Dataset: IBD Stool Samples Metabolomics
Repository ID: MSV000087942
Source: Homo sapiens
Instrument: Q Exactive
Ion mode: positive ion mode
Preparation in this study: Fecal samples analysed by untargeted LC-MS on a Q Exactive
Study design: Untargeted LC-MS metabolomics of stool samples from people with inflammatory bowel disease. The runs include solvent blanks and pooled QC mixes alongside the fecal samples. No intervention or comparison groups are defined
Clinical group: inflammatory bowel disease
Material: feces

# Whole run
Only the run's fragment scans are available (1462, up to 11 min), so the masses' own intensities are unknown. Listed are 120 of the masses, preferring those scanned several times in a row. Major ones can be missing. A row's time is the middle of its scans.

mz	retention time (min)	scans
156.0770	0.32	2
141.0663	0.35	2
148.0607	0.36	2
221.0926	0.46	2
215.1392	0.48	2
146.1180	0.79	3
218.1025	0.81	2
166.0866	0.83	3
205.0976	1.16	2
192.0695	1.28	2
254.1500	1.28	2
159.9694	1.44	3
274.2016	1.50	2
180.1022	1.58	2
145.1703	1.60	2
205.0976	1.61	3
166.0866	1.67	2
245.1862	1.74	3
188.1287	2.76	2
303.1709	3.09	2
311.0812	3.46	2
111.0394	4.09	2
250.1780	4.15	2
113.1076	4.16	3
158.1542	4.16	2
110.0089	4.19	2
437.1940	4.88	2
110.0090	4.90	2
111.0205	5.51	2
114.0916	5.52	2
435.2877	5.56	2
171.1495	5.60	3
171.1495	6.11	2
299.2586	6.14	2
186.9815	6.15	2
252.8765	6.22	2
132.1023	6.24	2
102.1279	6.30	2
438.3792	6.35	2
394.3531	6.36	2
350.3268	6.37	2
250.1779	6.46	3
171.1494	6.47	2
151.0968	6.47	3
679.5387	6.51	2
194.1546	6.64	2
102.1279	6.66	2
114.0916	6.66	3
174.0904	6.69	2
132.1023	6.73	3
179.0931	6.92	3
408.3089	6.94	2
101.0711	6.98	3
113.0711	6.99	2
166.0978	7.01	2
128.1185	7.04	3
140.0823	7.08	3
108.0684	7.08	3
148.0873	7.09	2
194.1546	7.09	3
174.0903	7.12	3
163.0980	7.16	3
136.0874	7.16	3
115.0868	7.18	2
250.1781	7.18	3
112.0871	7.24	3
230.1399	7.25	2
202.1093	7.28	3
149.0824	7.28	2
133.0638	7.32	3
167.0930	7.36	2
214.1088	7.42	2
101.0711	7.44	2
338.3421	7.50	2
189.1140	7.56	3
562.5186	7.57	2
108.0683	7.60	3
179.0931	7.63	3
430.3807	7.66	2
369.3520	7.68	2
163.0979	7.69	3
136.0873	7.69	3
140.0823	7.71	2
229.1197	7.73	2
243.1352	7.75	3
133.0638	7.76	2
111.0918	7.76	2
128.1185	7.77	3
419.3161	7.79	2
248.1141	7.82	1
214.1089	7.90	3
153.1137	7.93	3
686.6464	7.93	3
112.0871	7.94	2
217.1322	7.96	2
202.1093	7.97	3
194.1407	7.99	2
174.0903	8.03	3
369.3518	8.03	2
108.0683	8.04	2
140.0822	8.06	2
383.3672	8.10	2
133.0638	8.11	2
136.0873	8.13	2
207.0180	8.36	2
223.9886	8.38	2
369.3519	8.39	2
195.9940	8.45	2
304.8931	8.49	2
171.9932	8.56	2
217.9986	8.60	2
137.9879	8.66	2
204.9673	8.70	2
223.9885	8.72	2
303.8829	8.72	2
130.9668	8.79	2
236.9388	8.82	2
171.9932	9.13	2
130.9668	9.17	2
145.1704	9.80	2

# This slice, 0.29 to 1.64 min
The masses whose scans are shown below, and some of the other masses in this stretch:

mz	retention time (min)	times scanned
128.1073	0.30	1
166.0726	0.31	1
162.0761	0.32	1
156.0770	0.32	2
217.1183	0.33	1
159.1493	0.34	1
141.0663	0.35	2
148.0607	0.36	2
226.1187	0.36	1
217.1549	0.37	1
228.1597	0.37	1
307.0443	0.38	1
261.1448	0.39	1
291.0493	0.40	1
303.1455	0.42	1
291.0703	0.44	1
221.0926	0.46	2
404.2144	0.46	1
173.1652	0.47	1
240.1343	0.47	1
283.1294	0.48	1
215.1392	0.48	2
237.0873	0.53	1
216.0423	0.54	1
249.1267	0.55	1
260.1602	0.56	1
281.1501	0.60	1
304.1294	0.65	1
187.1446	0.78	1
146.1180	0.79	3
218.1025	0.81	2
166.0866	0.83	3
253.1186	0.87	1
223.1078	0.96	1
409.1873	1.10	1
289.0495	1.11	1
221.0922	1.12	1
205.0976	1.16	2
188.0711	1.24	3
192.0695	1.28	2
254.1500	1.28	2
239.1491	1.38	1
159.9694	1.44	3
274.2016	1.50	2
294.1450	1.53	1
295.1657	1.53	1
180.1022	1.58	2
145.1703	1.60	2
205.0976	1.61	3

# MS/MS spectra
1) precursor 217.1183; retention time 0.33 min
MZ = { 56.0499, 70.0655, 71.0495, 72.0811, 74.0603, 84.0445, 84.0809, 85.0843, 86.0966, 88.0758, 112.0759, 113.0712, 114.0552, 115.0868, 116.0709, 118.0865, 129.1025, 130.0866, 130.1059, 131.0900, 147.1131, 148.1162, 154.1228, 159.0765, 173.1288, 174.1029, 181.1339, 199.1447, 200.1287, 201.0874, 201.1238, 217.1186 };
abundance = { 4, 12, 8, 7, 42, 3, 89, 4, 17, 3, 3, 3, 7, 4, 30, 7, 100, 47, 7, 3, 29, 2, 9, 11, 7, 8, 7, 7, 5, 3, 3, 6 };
Likely formula C9H16N2O4 ([M+H]+, ion C9H17N2O4+). Likely class: Carboxylic acids and derivatives.
Peak formulas, by exact mass: 217.1186: precursor; 173.1288: C8H17N2O2+; 159.0765: C6H11N2O3+; 147.1131: C6H15N2O2+; 130.0866: C6H12NO2+; 129.1025: C6H13N2O+; 118.0865: C5H12NO2+; 116.0709: C5H10NO2+; 114.0552: C5H8NO2+; 86.0966: C5H12N+; 84.0809: C5H10N+; 74.0603: C3H8NO+; 72.0811: C4H10N+; 71.0495: C4H7O+; 70.0655: C4H8N+; 56.0499: C3H6N+

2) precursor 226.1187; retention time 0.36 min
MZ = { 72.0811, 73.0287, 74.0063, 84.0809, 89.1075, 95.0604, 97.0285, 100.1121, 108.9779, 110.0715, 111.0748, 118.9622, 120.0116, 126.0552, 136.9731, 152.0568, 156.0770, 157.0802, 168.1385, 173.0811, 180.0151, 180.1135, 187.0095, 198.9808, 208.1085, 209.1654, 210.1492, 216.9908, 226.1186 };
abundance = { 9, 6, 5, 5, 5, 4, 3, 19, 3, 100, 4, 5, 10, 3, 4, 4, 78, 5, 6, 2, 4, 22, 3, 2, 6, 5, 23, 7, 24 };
Likely formula C10H15N3O3 ([M+H]+, ion C10H16N3O3+). Likely class: Carboxylic acids and derivatives.
Peak formulas, by exact mass: 226.1186: precursor; 208.1085: C10H14N3O2+; 180.1135: C9H14N3O+; 156.0770: C6H10N3O2+; 110.0715: C5H8N3+; 100.1121: C6H14N+; 95.0604: C5H7N2+; 89.1075: C4H13N2+; 84.0809: C5H10N+; 73.0287: C3H5O2+; 72.0811: C4H10N+

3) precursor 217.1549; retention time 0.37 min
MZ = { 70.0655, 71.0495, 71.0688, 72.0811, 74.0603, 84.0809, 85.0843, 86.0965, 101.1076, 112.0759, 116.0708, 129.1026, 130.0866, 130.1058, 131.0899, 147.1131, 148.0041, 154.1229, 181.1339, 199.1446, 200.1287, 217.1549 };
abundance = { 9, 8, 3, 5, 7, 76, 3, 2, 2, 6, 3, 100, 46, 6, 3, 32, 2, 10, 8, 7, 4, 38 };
Lys-C4:0, C10H20N2O3, [M+H]+, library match (level 2). SMILES CCCC(=O)NC(CCCCN)C(=O)O.
Peak formulas, by exact mass: 217.1549: precursor; 200.1287: C10H18NO3+; 199.1446: C10H19N2O2+; 181.1339: C10H17N2O+; 154.1229: C9H16NO+; 147.1131: C6H15N2O2+ (*NC(CCCCN)C(=O)O); 130.0866: C6H12NO2+ (*C(CCCCN)C(=O)O); 129.1026: C6H13N2O+; 116.0708: C5H10NO2+; 112.0759: C6H10NO+; 101.1076: C5H13N2+; 86.0965: C5H12N+; 84.0809: C5H10N+; 74.0603: C3H8NO+; 72.0811: C4H10N+ (*CCCCN); 71.0495: C4H7O+ (*C(=O)CCC); 70.0655: C4H8N+

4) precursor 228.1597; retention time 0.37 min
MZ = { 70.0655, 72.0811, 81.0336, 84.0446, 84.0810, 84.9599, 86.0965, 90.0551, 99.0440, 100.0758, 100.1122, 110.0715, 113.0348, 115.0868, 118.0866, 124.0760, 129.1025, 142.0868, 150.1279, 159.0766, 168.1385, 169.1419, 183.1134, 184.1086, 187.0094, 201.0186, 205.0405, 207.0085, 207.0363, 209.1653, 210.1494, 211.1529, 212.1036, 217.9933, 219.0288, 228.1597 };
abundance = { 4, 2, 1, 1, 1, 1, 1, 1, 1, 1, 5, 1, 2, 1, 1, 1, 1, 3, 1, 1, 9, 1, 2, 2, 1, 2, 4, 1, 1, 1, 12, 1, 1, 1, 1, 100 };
Composition C12H22NO3+; not identified further.
Peak formulas, by exact mass: 228.1597: precursor; 210.1494: C12H20NO2+; 168.1385: C10H18NO+; 150.1279: C10H16N+; 142.0868: C7H12NO2+; 124.0760: C7H10NO+; 118.0866: C5H12NO2+; 100.1122: C6H14N+; 100.0758: C5H10NO+; 99.0440: C5H7O2+; 90.0551: C3H8NO2+; 86.0965: C5H12N+; 84.0810: C5H10N+; 84.0446: C4H6NO+; 81.0336: C5H5O+; 72.0811: C4H10N+; 70.0655: C4H8N+

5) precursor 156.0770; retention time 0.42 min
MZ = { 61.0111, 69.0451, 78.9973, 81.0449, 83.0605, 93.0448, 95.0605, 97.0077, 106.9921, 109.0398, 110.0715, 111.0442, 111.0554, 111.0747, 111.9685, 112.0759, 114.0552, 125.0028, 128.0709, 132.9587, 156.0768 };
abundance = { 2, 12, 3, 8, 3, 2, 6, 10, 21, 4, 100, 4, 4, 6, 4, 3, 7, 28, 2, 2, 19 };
Composition C6H10N3O2+; not identified further. Possibly formed in the source.
Peak formulas, by exact mass: 156.0768: precursor; 114.0552: C5H8NO2+; 110.0715: C5H8N3+; 95.0605: C5H7N2+; 81.0449: C4H5N2+; 69.0451: C3H5N2+

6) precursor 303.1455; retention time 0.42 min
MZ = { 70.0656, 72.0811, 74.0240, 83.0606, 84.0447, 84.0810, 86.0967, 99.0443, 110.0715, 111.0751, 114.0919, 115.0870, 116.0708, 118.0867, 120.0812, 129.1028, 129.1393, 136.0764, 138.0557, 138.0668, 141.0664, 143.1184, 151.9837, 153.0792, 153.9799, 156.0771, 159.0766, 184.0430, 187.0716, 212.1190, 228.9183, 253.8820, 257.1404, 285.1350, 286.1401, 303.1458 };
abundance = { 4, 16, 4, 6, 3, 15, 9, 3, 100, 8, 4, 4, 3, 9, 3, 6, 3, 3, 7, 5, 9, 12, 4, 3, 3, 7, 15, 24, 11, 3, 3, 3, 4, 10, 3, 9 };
Likely formula C15H18N4O3 ([M+H]+, ion C15H19N4O3+). Likely class: Carboxylic acids and derivatives.
Peak formulas, by exact mass: 303.1458: precursor; 285.1350: C15H17N4O2+; 159.0766: C6H11N2O3+; 156.0771: C6H10N3O2+; 143.1184: C7H15N2O+; 141.0664: C6H9N2O2+; 138.0668: C6H8N3O+; 138.0557: C7H8NO2+; 129.1028: C6H13N2O+; 118.0867: C5H12NO2+; 115.0870: C5H11N2O+; 114.0919: C6H12NO+; 110.0715: C5H8N3+; 86.0967: C5H12N+; 84.0810: C5H10N+; 83.0606: C4H7N2+; 72.0811: C4H10N+
Chance of each structure for C15H18N4O3 [M+H]+: Histidinyl-Phenylalanine, NC(Cc1cnc[nH]1)C(=O)NC(Cc1ccccc1)C(=O)O 0.47; not listed 0.53

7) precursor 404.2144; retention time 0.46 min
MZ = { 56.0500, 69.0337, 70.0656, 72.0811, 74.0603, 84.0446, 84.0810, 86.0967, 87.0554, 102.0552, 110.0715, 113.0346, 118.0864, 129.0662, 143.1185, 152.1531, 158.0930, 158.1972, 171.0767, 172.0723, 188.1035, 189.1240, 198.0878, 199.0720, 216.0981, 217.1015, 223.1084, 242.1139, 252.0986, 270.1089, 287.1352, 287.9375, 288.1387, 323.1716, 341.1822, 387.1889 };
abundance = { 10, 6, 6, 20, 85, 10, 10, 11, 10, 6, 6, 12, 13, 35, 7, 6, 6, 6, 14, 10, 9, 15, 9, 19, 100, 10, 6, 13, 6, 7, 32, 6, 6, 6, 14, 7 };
Likely formula C16H29N5O7 ([M+H]+, ion C16H30N5O7+). Likely class: Carboxylic acids and derivatives.
Peak formulas, by exact mass: 387.1889: C16H27N4O7+; 341.1822: C15H25N4O5+; 323.1716: C15H23N4O4+; 287.1352: C11H19N4O5+; 270.1089: C11H16N3O5+; 242.1139: C10H16N3O4+; 223.1084: C11H15N2O3+; 216.0981: C8H14N3O4+; 199.0720: C8H11N2O4+; 198.0878: C8H12N3O3+; 189.1240: C8H17N2O3+; 188.1035: C7H14N3O3+; 172.0723: C6H10N3O3+; 171.0767: C7H11N2O3+; 158.0930: C6H12N3O2+; 143.1185: C7H15N2O+; 129.0662: C5H9N2O2+; 118.0864: C5H12NO2+; 113.0346: C4H5N2O2+; 110.0715: C5H8N3+; 102.0552: C4H8NO2+; 87.0554: C3H7N2O+; 86.0967: C5H12N+; 84.0810: C5H10N+; 84.0446: C4H6NO+; 74.0603: C3H8NO+; 72.0811: C4H10N+; 70.0656: C4H8N+; 69.0337: C4H5O+; 56.0500: C3H6N+
Chance of each structure for C16H29N5O7 [M+H]+: CC(NC(=O)C(CC(N)=O)NC(=O)C(N)C(C)O)C(=O)NC(C(=O)O)C(C)C (in silico) 0.20; not listed 0.80

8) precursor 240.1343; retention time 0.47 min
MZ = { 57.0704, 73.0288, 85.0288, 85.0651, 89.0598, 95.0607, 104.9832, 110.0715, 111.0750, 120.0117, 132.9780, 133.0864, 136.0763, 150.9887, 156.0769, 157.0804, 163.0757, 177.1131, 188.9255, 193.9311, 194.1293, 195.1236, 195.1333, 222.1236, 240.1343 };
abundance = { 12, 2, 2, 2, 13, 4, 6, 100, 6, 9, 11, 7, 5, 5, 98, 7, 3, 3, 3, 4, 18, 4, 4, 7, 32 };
Likely formula C11H17N3O3 ([M+H]+, ion C11H18N3O3+). Likely class: Carboxylic acids and derivatives.
Peak formulas, by exact mass: 240.1343: precursor; 222.1236: C11H16N3O2+; 194.1293: C10H16N3O+; 156.0769: C6H10N3O2+; 136.0763: C8H10NO+; 110.0715: C5H8N3+; 95.0607: C5H7N2+; 57.0704: C4H9+
Chance of each structure for C11H17N3O3 [M+H]+: CC(C)CC(=O)NC(Cc1cnc[nH]1)C(=O)O 0.11; 3-(1H-imidazol-5-yl)-2-(pentanoylamino)propanoic acid, CCCCC(=O)NC(Cc1cnc[nH]1)C(=O)O (in silico) 0.04; not listed 0.85

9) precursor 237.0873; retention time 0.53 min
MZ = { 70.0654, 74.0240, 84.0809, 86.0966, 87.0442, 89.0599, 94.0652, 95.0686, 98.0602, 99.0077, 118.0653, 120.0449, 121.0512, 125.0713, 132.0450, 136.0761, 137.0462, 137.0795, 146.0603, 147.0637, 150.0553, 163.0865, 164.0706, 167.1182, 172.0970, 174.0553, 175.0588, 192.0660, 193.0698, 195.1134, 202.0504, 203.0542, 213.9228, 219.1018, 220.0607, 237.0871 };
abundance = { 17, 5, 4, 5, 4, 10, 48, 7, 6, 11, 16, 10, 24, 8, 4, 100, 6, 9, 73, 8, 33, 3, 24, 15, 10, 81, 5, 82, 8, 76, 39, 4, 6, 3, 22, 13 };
Formula C11H12N2O4, ion [M+H]+. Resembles Formylkynurenine (NC(CC(=O)c1ccccc1NC=O)C(=O)O) but not peak for peak; possibly an isomer.
Peak formulas, by exact mass: 237.0871: precursor; 220.0607: C11H10NO4+; 202.0504: C11H8NO3+; 192.0660: C10H10NO3+; 174.0553: C10H8NO2+; 164.0706: C9H10NO2+; 163.0865: C9H11N2O+; 150.0553: C8H8NO2+; 146.0603: C9H8NO+; 136.0761: C8H10NO+; 132.0450: C8H6NO+; 120.0449: C7H6NO+; 118.0653: C8H8N+; 99.0077: C4H3O3+; 94.0652: C6H8N+; 84.0809: C5H10N+; 74.0240: C2H4NO2+; 70.0654: C4H8N+

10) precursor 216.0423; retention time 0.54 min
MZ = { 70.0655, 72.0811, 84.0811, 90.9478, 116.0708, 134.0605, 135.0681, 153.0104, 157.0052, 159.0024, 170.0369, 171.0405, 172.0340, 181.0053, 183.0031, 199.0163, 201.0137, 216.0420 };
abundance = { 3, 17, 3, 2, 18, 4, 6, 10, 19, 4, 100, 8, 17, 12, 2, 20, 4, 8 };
Formula C9H10ClNO3, ion [M+H]+. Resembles 3-Chlorotyrosine (NC(Cc1ccc(O)c(Cl)c1)C(=O)O) but not peak for peak; possibly an isomer. Class: Organic acids and derivatives > Carboxylic acids and derivatives.
Peak formulas, by exact mass: 216.0420: precursor; 199.0163: C9H8ClO3+; 181.0053: C9H6ClO2+; 170.0369: C8H9ClNO+; 157.0052: C7H6ClO2+; 153.0104: C8H6ClO+; 134.0605: C8H8NO+

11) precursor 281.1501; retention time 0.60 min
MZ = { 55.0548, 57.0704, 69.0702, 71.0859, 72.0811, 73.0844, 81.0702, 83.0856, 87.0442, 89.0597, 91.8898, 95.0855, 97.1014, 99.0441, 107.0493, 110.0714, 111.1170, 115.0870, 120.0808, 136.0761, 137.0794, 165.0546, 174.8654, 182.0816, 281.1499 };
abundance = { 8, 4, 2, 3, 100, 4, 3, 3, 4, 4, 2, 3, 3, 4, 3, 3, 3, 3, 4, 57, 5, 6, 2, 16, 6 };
[M+H]+ of C14H20N2O4: Val-Tyr, CC(C)C(N)C(=O)NC(Cc1ccc(O)cc1)C(=O)O, or an isomer much like it. Likely class: Carboxylic acids and derivatives.
Peak formulas, by exact mass: 281.1499: precursor; 182.0816: C9H12NO3+; 165.0546: C9H9O3+; 136.0761: C8H10NO+; 120.0808: C8H10N+; 99.0441: C5H7O2+; 72.0811: C4H10N+; 55.0548: C4H7+
Chance of each structure for C14H20N2O4 [M+H]+: Val-Tyr, CC(C)C(N)C(=O)NC(Cc1ccc(O)cc1)C(=O)O 0.42; not listed 0.58

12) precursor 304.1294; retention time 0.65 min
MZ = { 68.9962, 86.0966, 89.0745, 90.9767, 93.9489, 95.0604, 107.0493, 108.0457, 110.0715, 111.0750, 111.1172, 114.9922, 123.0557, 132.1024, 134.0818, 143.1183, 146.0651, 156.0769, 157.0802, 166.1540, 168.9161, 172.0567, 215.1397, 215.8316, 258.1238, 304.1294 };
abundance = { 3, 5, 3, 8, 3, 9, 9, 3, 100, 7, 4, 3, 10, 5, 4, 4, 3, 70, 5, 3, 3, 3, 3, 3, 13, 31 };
Likely formula C15H17N3O4 ([M+H]+, ion C15H18N3O4+). Likely class: Carboxylic acids and derivatives.
Peak formulas, by exact mass: 304.1294: precursor; 258.1238: C14H16N3O2+; 156.0769: C6H10N3O2+; 123.0557: C6H7N2O+; 110.0715: C5H8N3+; 107.0493: C7H7O+; 95.0604: C5H7N2+; 86.0966: C5H12N+
Chance of each structure for C15H17N3O4 [M+H]+: COc1ccc(CC(=O)NC(Cc2cnc[nH]2)C(=O)O)cc1 0.10; O=C(CCc1ccc(O)cc1)NC(Cc1cnc[nH]1)C(=O)O (in silico) 0.03; not listed 0.87

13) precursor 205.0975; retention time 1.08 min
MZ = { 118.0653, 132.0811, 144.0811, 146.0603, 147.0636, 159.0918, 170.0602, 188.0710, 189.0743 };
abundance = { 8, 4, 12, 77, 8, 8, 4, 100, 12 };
[M+H]+, C11H12N2O2, NC(Cc1c[nH]c2ccccc12)C(=O)O, Tryptophan [level 2] The spectrum does not separate it from O=C(O)CNCc1c[nH]c2ccccc12. (Organoheterocyclic compounds > Indoles and derivatives).
Peak formulas, by exact mass: 188.0710: C11H10NO2+; 170.0602: C11H8NO+; 159.0918: C10H11N2+; 146.0603: C9H8NO+; 144.0811: C10H10N+; 132.0811: C9H10N+; 118.0653: C8H8N+

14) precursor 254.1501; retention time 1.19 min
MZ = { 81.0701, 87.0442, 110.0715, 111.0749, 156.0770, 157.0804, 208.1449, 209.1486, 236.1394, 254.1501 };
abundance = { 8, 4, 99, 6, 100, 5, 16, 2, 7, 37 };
[M+H]+ of C12H19N3O3: 2-(hexanoylamino)-3-(1H-imidazol-5-yl)propanoic acid, CCCCCC(=O)NC(Cc1cnc[nH]1)C(=O)O, or an isomer much like it.
Peak formulas, by exact mass: 254.1501: precursor; 236.1394: C12H18N3O2+; 208.1449: C11H18N3O+; 156.0770: C6H10N3O2+; 110.0715: C5H8N3+; 81.0701: C6H9+
Chance of each structure for C12H19N3O3 [M+H]+: 2-(hexanoylamino)-3-(1H-imidazol-5-yl)propanoic acid, CCCCCC(=O)NC(Cc1cnc[nH]1)C(=O)O 0.37; His-C6:0, CCCCCC(=O)NC(Cc1ncc[nH]1)C(=O)O 0.04; not listed 0.59

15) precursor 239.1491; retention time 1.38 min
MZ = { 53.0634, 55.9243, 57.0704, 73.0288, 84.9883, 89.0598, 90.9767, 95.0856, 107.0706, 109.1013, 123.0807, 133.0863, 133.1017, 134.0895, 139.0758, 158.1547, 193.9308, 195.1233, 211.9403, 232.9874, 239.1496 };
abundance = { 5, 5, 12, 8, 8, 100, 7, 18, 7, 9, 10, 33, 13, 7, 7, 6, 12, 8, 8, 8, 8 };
Likely formula C10H22O6 ([M+H]+, ion C10H23O6+).
Peak formulas, by exact mass: 239.1496: precursor; 195.1233: C8H19O5+; 139.0758: C8H11O2+; 133.0863: C6H13O3+; 123.0807: C8H11O+; 109.1013: C8H13+; 107.0706: C4H11O3+; 95.0856: C7H11+; 89.0598: C4H9O2+; 73.0288: C3H5O2+; 57.0704: C4H9+
Chance of each structure for C10H22O6 [M+H]+: pentaethylene glycol, OCCOCCOCCOCCOCCO 0.44; not listed 0.56

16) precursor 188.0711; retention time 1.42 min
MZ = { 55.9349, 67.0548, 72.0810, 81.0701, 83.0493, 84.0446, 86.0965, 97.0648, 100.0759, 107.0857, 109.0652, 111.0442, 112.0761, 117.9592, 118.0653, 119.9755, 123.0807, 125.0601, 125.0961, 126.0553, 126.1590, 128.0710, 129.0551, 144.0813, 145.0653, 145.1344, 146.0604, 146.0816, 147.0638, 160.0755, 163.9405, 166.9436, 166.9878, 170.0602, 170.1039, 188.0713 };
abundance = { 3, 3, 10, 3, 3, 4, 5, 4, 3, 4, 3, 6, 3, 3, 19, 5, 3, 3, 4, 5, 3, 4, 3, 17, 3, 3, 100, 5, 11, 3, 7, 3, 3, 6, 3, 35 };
This mass peaks at the same time as that of scan 13, and the two masses fit one molecule, C11H12N2O2, as [M+H]+ there and [M+H-NH3]+ here. The ion is then C11H10NO2+.
Peak formulas, by exact mass: 188.0713: precursor; 170.0602: C11H8NO+; 146.0604: C9H8NO+; 144.0813: C10H10N+; 118.0653: C8H8N+; 111.0442: C6H7O2+; 84.0446: C4H6NO+

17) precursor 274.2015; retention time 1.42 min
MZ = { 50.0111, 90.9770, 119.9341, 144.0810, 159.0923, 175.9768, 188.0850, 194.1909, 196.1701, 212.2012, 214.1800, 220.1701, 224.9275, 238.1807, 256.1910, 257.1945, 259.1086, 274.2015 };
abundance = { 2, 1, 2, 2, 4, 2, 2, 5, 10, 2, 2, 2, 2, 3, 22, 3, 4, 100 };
Likely formula C14H27NO4 ([M+H]+, ion C14H28NO4+).
Peak formulas, by exact mass: 274.2015: precursor; 256.1910: C14H26NO3+; 238.1807: C14H24NO2+; 220.1701: C14H22NO+; 214.1800: C12H24NO2+; 212.2012: C13H26NO+; 196.1701: C12H22NO+; 194.1909: C13H24N+; 144.0810: C10H10N+
Chance of each structure for C14H27NO4 [M+H]+: CC1NC(CCCCCC(O)CC(=O)O)CCC1O (in silico) 0.11; not listed 0.89

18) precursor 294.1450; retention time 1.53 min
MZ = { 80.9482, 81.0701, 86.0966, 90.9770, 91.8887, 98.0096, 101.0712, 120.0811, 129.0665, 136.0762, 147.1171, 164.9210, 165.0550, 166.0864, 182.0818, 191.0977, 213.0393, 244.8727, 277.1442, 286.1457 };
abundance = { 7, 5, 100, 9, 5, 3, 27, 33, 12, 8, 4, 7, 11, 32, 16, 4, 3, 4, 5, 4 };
Likely formula C14H19N3O4 ([M+H]+, ion C14H20N3O4+). Likely class: Carboxylic acids and derivatives.
Peak formulas, by exact mass: 182.0818: C9H12NO3+; 166.0864: C9H12NO2+; 165.0550: C9H9O3+; 147.1171: C11H15+; 136.0762: C8H10NO+; 129.0665: C5H9N2O2+; 120.0811: C8H10N+; 101.0712: C4H9N2O+; 86.0966: C5H12N+; 81.0701: C6H9+

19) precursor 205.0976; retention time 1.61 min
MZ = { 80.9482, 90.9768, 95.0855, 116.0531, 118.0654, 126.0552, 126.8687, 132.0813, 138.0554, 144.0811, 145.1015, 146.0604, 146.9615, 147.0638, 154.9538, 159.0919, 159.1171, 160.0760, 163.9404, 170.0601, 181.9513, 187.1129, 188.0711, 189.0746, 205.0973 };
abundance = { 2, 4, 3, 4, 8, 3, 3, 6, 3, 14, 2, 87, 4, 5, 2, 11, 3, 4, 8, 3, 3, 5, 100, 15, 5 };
Neutral formula C11H12N2O2 ([M+H]+); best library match Tryptophan, SMILES NC(Cc1c[nH]c2ccccc12)C(=O)O. Ambiguous: O=C(O)CNCc1c[nH]c2ccccc12 fits too. Compound class: Organoheterocyclic compounds > Indoles and derivatives.
Peak formulas, by exact mass: 205.0973: precursor; 188.0711: C11H10NO2+; 170.0601: C11H8NO+; 160.0760: C10H10NO+; 159.0919: C10H11N2+; 146.0604: C9H8NO+; 144.0811: C10H10N+; 132.0813: C9H10N+; 118.0654: C8H8N+

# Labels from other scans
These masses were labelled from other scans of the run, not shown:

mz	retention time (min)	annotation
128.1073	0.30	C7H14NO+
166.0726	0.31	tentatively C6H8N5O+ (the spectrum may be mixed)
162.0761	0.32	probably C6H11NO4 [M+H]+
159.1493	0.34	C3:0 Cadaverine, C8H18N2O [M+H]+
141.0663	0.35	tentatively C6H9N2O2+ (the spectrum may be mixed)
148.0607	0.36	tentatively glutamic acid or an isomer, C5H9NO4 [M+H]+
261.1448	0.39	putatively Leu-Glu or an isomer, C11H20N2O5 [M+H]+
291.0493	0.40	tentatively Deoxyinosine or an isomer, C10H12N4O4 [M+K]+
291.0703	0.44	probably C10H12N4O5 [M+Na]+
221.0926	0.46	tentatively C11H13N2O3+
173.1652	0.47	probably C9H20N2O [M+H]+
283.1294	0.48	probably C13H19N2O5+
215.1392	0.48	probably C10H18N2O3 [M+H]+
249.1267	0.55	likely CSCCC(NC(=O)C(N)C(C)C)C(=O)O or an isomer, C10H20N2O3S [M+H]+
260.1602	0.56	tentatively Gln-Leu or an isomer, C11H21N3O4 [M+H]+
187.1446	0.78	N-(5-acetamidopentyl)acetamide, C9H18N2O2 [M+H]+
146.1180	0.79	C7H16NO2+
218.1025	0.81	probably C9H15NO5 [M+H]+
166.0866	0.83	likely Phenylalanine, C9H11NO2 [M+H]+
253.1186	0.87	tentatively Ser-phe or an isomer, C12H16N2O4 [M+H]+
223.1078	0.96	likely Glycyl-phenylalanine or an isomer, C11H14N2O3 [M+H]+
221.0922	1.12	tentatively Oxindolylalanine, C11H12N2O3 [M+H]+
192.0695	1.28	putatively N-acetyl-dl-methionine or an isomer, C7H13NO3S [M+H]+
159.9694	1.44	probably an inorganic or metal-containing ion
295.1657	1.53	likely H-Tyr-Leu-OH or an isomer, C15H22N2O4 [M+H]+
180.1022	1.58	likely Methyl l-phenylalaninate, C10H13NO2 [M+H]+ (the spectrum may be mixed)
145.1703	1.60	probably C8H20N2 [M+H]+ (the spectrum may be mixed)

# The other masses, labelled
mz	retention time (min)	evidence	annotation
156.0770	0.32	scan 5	C6H10N3O2+
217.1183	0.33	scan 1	probably C9H16N2O4 [M+H]+
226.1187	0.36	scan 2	probably C10H15N3O3 [M+H]+
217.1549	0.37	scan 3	putatively Lys-C4:0, C10H20N2O3 [M+H]+
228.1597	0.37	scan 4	C12H22NO3+
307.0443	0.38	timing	probably [M+K]+ of the molecule that gives 291.0703 (C10H12N4O5)
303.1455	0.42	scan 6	probably C15H18N4O3 [M+H]+
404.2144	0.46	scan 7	probably C16H29N5O7 [M+H]+
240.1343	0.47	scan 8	probably C11H17N3O3 [M+H]+
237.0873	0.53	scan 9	tentatively Formylkynurenine or an isomer, C11H12N2O4 [M+H]+
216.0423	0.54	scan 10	tentatively 3-Chlorotyrosine or an isomer, C9H10ClNO3 [M+H]+
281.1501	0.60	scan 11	Val-Tyr or an isomer, C14H20N2O4 [M+H]+
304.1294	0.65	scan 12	probably C15H17N3O4 [M+H]+
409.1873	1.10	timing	probably [2M+H]+ of the molecule that gives 205.0976 (putatively Tryptophan or an isomer)
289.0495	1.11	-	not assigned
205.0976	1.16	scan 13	putatively Tryptophan or an isomer, C11H12N2O2 [M+H]+
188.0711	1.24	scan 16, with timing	probably [M+H-NH3]+ of the molecule that gives 205.0976 (putatively Tryptophan or an isomer)
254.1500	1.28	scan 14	2-(hexanoylamino)-3-(1H-imidazol-5-yl)propanoic acid or an isomer, C12H19N3O3 [M+H]+
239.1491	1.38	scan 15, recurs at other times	probably C10H22O6 [M+H]+ (perhaps background, or a peak's tail)
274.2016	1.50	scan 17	probably C14H27NO4 [M+H]+
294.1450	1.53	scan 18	probably C14H19N3O4 [M+H]+
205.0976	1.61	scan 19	putatively Tryptophan or an isomer, C11H12N2O2 [M+H]+

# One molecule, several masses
- At 0.44 min, 2 masses probably come from one molecule, C10H12N4O5: 291.0703 [M+Na]+ and 307.0443 [M+K]+.
- At 1.16 min, 3 masses probably come from one molecule, putatively Tryptophan or an isomer (C11H12N2O2): 205.0976 [M+H]+, 409.1873 [2M+H]+ and 188.0711 [M+H-NH3]+.